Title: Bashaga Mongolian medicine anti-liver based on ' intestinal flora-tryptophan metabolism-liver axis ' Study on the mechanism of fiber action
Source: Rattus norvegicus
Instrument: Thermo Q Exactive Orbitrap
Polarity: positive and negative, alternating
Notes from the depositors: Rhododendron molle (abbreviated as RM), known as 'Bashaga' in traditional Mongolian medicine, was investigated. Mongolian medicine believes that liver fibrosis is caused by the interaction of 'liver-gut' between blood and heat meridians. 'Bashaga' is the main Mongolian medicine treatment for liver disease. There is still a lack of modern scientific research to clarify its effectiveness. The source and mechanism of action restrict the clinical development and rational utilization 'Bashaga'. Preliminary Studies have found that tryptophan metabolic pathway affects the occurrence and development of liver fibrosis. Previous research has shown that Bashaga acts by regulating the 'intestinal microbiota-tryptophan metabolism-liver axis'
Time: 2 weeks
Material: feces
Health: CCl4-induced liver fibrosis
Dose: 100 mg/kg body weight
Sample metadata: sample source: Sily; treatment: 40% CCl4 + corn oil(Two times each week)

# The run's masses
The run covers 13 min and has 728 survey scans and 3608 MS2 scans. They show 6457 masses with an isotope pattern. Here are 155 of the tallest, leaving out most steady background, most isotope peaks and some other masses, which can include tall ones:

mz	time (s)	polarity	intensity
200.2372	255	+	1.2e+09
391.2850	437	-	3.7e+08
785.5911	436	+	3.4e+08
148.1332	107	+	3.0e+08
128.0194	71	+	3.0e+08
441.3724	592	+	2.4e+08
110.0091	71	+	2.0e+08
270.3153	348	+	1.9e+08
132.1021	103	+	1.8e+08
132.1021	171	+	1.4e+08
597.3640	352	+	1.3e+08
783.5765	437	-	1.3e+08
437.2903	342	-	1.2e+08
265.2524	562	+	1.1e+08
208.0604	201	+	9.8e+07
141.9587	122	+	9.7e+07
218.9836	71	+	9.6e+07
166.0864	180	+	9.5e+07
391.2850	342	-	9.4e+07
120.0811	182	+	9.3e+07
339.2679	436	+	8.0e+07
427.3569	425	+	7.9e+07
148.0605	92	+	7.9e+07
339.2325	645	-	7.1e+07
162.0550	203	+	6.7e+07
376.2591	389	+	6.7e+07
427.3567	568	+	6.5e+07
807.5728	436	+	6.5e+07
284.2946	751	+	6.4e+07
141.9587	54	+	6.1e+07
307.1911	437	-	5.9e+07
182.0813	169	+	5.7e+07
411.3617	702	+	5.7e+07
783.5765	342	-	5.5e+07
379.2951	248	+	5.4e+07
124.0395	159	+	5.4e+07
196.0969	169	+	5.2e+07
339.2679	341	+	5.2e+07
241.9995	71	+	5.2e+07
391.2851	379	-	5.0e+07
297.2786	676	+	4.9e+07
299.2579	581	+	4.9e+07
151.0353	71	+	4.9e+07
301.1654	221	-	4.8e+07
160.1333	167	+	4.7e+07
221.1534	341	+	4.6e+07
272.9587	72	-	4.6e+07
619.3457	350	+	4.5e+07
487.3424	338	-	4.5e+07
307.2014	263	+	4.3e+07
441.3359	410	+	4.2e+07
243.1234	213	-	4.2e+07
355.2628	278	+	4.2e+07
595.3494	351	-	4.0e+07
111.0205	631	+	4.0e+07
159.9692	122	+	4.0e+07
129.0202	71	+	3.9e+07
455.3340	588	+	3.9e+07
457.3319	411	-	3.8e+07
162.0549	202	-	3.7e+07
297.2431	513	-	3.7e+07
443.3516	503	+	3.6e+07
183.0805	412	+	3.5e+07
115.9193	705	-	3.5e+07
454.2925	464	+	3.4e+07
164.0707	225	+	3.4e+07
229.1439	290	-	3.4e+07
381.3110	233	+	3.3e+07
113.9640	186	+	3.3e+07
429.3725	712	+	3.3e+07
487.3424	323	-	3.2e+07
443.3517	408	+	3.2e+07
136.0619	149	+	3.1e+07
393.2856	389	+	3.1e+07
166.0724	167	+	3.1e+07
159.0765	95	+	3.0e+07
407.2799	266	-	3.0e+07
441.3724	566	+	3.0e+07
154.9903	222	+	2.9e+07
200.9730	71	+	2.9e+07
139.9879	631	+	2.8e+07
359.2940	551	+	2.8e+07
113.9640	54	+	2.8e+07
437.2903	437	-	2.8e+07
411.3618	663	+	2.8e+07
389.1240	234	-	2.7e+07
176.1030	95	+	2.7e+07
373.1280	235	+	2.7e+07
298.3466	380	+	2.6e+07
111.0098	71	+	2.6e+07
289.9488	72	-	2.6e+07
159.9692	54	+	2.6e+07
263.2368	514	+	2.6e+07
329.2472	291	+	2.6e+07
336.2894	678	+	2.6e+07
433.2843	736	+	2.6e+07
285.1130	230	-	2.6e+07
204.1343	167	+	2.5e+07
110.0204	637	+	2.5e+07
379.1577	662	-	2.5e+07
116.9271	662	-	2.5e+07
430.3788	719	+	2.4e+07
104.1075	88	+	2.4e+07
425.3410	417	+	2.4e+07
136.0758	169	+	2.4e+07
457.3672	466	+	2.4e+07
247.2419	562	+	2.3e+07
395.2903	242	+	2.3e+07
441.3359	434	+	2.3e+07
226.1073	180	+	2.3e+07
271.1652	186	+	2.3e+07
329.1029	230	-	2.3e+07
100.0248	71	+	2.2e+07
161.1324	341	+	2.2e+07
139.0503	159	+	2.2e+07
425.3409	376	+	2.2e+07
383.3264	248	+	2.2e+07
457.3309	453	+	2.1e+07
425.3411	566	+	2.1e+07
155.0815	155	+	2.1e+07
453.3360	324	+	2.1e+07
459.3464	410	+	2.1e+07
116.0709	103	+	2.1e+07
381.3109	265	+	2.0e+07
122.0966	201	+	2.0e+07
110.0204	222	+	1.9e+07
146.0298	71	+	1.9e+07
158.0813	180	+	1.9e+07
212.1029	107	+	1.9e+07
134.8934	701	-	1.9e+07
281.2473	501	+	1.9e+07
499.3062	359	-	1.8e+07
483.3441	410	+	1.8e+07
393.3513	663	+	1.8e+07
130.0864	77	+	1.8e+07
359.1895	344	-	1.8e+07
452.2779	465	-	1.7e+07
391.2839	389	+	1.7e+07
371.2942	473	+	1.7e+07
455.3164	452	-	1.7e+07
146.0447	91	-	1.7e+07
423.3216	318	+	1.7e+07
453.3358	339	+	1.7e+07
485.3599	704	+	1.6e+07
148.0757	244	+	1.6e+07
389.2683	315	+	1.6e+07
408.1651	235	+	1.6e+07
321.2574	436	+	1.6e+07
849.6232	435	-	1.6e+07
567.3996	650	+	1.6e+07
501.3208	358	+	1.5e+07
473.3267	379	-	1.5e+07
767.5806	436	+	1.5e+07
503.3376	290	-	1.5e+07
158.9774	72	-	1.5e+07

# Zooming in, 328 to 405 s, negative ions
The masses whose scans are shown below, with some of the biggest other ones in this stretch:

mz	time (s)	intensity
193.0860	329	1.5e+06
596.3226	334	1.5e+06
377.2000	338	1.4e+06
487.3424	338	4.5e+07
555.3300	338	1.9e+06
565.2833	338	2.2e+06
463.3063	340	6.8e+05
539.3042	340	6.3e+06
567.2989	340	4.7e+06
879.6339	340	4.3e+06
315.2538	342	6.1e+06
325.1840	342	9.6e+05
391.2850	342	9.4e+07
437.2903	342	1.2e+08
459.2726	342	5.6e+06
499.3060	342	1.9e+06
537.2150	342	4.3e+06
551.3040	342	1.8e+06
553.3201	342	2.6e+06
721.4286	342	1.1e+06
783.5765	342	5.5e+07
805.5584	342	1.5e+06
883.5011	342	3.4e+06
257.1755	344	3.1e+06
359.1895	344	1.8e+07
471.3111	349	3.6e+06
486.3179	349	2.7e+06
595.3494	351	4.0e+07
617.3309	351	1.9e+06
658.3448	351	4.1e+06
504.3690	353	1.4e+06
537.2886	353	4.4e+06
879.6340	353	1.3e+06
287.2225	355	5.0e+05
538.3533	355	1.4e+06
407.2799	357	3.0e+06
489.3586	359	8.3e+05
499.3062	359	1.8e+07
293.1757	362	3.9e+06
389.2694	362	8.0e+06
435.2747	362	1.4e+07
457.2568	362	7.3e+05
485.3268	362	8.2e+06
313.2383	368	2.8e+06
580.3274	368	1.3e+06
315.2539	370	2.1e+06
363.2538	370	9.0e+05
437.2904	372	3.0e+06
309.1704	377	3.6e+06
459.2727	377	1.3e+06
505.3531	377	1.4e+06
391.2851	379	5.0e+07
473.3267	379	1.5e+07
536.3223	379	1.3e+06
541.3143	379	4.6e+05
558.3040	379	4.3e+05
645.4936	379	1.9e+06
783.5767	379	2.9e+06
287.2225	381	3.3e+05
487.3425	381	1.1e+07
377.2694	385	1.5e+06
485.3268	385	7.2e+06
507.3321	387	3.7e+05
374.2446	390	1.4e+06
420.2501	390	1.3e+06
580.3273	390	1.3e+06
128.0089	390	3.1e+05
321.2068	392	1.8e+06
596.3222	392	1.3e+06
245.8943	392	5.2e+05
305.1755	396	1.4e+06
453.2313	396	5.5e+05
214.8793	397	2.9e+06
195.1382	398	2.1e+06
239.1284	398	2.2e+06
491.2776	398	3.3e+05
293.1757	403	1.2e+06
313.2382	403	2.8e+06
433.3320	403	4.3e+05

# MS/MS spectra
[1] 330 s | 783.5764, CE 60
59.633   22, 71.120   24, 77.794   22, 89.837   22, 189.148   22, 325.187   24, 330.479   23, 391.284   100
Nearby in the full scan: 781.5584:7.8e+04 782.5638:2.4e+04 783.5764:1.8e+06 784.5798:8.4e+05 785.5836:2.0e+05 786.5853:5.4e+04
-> Best ion formula, uncertain: C48H79O8-. This scan alone may not settle the call.

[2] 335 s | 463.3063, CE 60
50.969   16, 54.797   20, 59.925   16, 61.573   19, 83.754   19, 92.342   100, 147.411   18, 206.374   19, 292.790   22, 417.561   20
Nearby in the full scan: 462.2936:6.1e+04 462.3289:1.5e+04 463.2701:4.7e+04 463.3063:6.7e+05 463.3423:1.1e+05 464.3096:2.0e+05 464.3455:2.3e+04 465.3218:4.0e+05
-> Best ion formula, uncertain: C27H43O6-. Some main peaks are unassigned, so the spectrum may be mixed.

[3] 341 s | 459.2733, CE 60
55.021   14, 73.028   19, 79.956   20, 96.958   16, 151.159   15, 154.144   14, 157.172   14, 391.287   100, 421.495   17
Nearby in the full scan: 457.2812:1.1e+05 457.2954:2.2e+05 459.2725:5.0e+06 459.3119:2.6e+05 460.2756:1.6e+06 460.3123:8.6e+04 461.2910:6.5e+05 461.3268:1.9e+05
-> The ion is C25H40NaO6-. This ion alone may not settle the call.

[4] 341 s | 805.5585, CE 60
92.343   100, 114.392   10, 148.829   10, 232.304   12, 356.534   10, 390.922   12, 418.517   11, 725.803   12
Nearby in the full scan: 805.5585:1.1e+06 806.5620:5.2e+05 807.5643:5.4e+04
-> Best ion formula, uncertain: C48H78NaO8-. This ion alone may not settle the call. Some main peaks are unassigned, so the spectrum may be mixed.

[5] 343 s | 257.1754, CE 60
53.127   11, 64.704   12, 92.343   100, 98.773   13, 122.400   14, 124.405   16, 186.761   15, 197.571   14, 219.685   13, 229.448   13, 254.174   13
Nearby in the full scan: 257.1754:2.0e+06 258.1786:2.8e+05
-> Best ion formula, uncertain: C14H25O4-. This scan alone may not settle the call. Some main peaks are unassigned, so the spectrum may be mixed.

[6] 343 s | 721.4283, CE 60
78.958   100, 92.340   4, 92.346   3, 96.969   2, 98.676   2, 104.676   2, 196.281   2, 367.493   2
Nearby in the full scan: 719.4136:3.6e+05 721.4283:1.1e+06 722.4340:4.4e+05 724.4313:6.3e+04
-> Best ion formula, uncertain: C36H66O12P-. This scan alone may not settle the call.

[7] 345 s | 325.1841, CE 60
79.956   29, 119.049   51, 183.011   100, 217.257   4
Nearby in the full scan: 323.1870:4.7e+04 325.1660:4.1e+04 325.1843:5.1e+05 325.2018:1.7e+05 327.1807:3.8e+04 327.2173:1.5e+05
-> The ion is C18H29O3S-. This scan alone may not settle the call.

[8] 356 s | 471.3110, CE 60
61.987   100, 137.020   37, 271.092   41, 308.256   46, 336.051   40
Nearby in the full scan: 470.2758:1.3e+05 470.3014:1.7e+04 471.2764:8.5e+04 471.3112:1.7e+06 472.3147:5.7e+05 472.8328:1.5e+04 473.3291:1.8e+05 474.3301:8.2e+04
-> Best ion formula, uncertain: C29H43O5-. This scan alone may not settle the call. Some main peaks are unassigned, so the spectrum may be mixed.

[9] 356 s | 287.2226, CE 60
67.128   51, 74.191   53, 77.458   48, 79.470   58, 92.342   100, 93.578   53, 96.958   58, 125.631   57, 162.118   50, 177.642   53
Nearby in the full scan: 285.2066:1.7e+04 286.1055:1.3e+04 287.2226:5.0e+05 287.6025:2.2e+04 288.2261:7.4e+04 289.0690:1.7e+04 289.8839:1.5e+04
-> The ion is C16H31O4-. This scan alone may not settle the call. Some main peaks are unassigned, so the spectrum may be mixed.

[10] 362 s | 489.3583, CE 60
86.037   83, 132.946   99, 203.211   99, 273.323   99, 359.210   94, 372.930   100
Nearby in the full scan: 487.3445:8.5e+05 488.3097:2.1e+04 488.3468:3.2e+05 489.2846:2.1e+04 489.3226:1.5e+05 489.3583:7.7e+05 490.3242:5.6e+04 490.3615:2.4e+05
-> Best ion formula, uncertain: C30H49O5-. Some main peaks are unassigned, so the spectrum may be mixed.

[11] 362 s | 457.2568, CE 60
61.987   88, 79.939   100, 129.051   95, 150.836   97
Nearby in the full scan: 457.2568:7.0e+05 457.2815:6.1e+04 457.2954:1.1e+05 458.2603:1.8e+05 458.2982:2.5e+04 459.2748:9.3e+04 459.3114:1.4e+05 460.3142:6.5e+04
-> The ion is C25H38NaO6-. This ion alone may not settle the call. Some main peaks are unassigned, so the spectrum may be mixed.

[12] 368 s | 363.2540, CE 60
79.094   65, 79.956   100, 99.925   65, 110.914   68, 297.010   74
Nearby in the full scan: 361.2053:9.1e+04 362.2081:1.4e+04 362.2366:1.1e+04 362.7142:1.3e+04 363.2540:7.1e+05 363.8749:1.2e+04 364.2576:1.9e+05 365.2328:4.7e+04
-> Best ion formula, uncertain: C22H35O4-. Some main peaks are unassigned, so the spectrum may be mixed.

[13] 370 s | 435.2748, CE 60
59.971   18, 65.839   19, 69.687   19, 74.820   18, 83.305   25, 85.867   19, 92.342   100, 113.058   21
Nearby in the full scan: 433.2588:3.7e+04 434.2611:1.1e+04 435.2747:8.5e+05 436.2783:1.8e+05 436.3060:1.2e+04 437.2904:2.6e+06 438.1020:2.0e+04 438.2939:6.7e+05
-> Best ion formula, uncertain: C25H39O6-. Some main peaks are unassigned, so the spectrum may be mixed.

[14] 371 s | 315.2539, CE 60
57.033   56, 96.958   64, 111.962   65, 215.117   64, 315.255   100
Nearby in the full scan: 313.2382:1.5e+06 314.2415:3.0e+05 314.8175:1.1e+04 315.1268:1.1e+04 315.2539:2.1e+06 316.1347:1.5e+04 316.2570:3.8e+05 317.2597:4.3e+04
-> Best ion formula, uncertain: C18H35O4-. Some main peaks are unassigned, so the spectrum may be mixed.

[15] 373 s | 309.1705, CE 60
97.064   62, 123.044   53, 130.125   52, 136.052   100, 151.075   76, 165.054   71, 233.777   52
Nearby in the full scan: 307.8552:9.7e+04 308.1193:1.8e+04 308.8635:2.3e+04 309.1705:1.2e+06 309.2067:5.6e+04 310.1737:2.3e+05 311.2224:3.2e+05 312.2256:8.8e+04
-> Best ion formula, uncertain: C17H25O5-.

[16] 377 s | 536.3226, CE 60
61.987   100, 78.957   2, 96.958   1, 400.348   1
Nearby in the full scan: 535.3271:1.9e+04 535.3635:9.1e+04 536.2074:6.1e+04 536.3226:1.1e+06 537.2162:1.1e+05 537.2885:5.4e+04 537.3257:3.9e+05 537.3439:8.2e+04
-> Best ion formula, uncertain: C29H46NO8-. This scan alone may not settle the call.

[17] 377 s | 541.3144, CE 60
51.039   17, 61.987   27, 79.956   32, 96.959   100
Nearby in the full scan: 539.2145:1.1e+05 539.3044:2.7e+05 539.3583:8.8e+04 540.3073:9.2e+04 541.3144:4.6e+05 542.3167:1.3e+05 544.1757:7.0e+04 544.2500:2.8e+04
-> Best ion formula, uncertain: C30H46NaO7-. This ion alone may not settle the call. Some main peaks are unassigned, so the spectrum may be mixed.

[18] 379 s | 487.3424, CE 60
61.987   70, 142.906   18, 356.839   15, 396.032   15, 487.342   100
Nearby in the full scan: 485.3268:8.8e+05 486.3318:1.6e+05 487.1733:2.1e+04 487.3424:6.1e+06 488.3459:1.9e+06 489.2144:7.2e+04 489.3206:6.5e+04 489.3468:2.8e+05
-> Best ion formula, uncertain: C30H47O5-. Some main peaks are unassigned, so the spectrum may be mixed.

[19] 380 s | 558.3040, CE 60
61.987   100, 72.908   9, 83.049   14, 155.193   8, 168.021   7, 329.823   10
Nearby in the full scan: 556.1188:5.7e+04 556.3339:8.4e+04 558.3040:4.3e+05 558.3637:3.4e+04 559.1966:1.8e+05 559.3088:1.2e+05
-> Best ion formula, uncertain: C29H45NNaO8-. This ion alone may not settle the call.

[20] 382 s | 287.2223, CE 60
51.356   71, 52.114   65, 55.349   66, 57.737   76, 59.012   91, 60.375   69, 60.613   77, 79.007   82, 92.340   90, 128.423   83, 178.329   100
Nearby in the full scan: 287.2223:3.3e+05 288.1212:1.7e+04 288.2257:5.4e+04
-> Best ion formula, uncertain: C16H31O4-. This scan alone may not settle the call. Some main peaks are unassigned, so the spectrum may be mixed.

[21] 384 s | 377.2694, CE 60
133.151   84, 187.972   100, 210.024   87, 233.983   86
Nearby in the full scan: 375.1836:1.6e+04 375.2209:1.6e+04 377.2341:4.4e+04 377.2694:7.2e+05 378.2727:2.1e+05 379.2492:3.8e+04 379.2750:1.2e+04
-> Best ion formula, uncertain: C23H37O4-. Some main peaks are unassigned, so the spectrum may be mixed.

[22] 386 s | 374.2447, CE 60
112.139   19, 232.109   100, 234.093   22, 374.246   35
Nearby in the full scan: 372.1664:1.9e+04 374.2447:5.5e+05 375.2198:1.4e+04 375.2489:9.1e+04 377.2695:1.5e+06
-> Best ion formula, uncertain: C21H32N3O3-. This ion alone may not settle the call.

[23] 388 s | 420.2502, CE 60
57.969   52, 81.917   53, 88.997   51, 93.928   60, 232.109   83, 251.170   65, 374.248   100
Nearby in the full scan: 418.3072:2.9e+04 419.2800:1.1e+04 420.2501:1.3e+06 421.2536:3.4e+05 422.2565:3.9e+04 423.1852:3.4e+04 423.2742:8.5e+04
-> Best ion formula, uncertain: C22H34N3O5-. This scan alone may not settle the call.

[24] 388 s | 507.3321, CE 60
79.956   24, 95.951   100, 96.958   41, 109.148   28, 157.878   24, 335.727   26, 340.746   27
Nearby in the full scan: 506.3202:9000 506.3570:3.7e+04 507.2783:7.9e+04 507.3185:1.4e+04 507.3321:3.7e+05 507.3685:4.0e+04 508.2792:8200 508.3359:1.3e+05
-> Best ion formula, uncertain: C29H47O7-. This ion alone may not settle the call. Some main peaks are unassigned, so the spectrum may be mixed.

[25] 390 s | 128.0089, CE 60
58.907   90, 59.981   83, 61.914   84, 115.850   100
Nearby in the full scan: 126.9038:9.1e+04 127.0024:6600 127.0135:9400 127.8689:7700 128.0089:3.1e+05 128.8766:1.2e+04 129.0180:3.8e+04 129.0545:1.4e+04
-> Reads as inorganic or metal-containing ion. Confidence 0.65.

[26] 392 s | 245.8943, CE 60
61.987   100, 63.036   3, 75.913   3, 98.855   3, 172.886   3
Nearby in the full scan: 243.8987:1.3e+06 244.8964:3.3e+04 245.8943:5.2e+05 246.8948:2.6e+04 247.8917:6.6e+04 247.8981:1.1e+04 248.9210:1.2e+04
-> Reads as inorganic or metal-containing ion. Confidence 0.65.

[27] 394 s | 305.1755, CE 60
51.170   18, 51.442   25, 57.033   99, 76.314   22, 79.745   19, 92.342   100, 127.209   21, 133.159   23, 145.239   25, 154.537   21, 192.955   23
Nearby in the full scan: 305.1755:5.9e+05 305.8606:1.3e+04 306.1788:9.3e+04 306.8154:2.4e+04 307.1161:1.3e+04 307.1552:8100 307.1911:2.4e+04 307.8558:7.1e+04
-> Best ion formula, uncertain: C18H25O4-. Some main peaks are unassigned, so the spectrum may be mixed.

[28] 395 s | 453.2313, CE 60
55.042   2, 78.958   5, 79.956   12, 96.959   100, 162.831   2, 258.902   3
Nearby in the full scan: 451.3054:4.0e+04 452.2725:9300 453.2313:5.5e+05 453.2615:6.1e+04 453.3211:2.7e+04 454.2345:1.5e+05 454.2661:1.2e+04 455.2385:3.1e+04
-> Best ion formula, uncertain: C24H37O6S-. This scan alone may not settle the call.

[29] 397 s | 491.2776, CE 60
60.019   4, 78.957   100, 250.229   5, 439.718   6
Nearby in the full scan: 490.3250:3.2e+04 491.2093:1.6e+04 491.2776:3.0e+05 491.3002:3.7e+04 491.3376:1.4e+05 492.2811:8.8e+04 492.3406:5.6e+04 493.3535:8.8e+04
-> Best ion formula, uncertain: C24H44O8P-. Some main peaks are unassigned, so the spectrum may be mixed.

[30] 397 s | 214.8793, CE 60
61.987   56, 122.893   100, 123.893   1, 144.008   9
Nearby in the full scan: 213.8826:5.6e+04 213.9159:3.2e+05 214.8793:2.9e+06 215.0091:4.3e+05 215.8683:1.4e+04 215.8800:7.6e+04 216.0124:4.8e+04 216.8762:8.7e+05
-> Reads as inorganic or metal-containing ion. This scan alone may not settle the call. Confidence 0.77.

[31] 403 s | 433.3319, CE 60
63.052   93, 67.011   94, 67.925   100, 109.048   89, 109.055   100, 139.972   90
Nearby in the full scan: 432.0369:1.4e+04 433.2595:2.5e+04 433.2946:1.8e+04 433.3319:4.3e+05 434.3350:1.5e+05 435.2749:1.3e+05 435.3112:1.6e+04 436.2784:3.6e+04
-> Best ion formula, uncertain: C27H45O4-. This scan alone may not settle the call. Some main peaks are unassigned, so the spectrum may be mixed.

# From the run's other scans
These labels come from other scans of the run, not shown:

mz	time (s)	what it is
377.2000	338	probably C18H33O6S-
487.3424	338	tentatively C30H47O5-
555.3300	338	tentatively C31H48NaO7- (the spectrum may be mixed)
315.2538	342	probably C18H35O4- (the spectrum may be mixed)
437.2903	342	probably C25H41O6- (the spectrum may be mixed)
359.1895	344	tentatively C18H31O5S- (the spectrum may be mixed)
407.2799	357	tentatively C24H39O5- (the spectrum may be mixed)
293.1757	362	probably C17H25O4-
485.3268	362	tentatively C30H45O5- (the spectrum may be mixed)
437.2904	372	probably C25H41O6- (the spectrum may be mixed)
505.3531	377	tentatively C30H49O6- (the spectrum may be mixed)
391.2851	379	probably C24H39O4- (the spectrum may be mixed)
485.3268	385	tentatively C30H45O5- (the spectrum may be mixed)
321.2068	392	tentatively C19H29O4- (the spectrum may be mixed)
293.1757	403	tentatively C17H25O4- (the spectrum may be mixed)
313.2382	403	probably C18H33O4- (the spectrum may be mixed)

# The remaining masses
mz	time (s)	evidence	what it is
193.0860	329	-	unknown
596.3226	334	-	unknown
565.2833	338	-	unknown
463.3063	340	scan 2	tentatively C27H43O6- (the spectrum may be mixed)
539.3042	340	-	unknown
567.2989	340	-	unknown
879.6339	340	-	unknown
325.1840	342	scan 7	probably C18H29O3S-
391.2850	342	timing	probably [M-H]- of the molecule that gives 437.2903 (C24H40O4)
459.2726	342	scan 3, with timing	probably [M-H+HCOONa]- of the molecule that gives 437.2903 (C24H40O4)
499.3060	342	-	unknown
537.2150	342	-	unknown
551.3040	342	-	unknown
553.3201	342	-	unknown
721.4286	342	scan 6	tentatively C36H66O12P-
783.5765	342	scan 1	tentatively C48H79O8-
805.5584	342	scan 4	tentatively C48H78NaO8- (the spectrum may be mixed)
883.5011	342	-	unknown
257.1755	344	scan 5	tentatively C14H25O4- (the spectrum may be mixed)
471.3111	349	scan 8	tentatively C29H43O5- (the spectrum may be mixed)
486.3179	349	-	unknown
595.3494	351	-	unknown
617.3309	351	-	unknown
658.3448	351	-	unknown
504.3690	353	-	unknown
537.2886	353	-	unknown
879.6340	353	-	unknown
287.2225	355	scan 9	probably C16H31O4- (the spectrum may be mixed)
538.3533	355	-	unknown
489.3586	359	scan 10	tentatively C30H49O5- (the spectrum may be mixed)
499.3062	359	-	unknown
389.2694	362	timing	probably [M-H]- of the molecule that gives 435.2747 (tentatively C24H38O4)
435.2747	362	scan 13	tentatively C25H39O6- (the spectrum may be mixed), which with 389.2694 and 457.2568 fits [M+HCOO]- of C24H38O4
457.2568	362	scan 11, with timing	probably [M-H+HCOONa]- of the molecule that gives 435.2747 (tentatively C24H38O4)
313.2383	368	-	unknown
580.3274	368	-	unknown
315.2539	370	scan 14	tentatively C18H35O4- (the spectrum may be mixed)
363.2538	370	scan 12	tentatively C22H35O4- (the spectrum may be mixed)
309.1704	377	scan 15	tentatively C17H25O5-
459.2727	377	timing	probably [M-H+HCOONa]- of the molecule that gives 391.2851 (C24H40O4)
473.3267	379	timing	probably [M+HCOO]- of the molecule that gives 487.3425 (tentatively C28H44O3)
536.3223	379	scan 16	tentatively C29H46NO8-
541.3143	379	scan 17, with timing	tentatively C30H46NaO7- (the spectrum may be mixed), though it may just be [M+CF3COO]- of the molecule that gives 487.3425 (tentatively C28H44O3)
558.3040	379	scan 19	tentatively C29H45NNaO8-
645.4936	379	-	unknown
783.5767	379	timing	probably [2M-H]- of the molecule that gives 391.2851 (C24H40O4)
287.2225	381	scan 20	tentatively C16H31O4- (the spectrum may be mixed)
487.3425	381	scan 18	tentatively C30H47O5- (the spectrum may be mixed), which with 473.3267 fits [M+CH3COO]- of C28H44O3
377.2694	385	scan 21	tentatively C23H37O4- (the spectrum may be mixed)
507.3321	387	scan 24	tentatively C29H47O7- (the spectrum may be mixed)
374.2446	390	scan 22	tentatively C21H32N3O3-
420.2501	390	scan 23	tentatively C22H34N3O5-
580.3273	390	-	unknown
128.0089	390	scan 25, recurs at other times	probably an inorganic or metal-containing ion (perhaps background, or a peak's tail)
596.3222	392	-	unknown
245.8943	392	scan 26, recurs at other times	probably an inorganic or metal-containing ion (perhaps background, or a peak's tail)
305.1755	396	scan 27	tentatively C18H25O4- (the spectrum may be mixed)
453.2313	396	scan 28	tentatively C24H37O6S-
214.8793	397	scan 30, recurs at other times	probably an inorganic or metal-containing ion (perhaps background, or a peak's tail)
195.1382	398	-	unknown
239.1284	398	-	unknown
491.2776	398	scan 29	tentatively C24H44O8P- (the spectrum may be mixed)
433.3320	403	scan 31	tentatively C27H45O4- (the spectrum may be mixed)

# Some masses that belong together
- At 342 s, 3 masses probably come from one molecule, C24H40O4: 437.2903 [M+HCOO]-, 391.2850 [M-H]- and 459.2726 [M-H+HCOONa]-.
- At 362 s, 3 masses probably come from one molecule, C24H38O4: 435.2747 [M+HCOO]-, 389.2694 [M-H]- and 457.2568 [M-H+HCOONa]-.
- At 379 s, 3 masses probably come from one molecule, C24H40O4: 391.2851 [M-H]-, 459.2727 [M-H+HCOONa]- and 783.5767 [2M-H]-.
- At 381 s, 2 masses probably come from one molecule, C28H44O3: 487.3425 [M+CH3COO]- and 473.3267 [M+HCOO]-.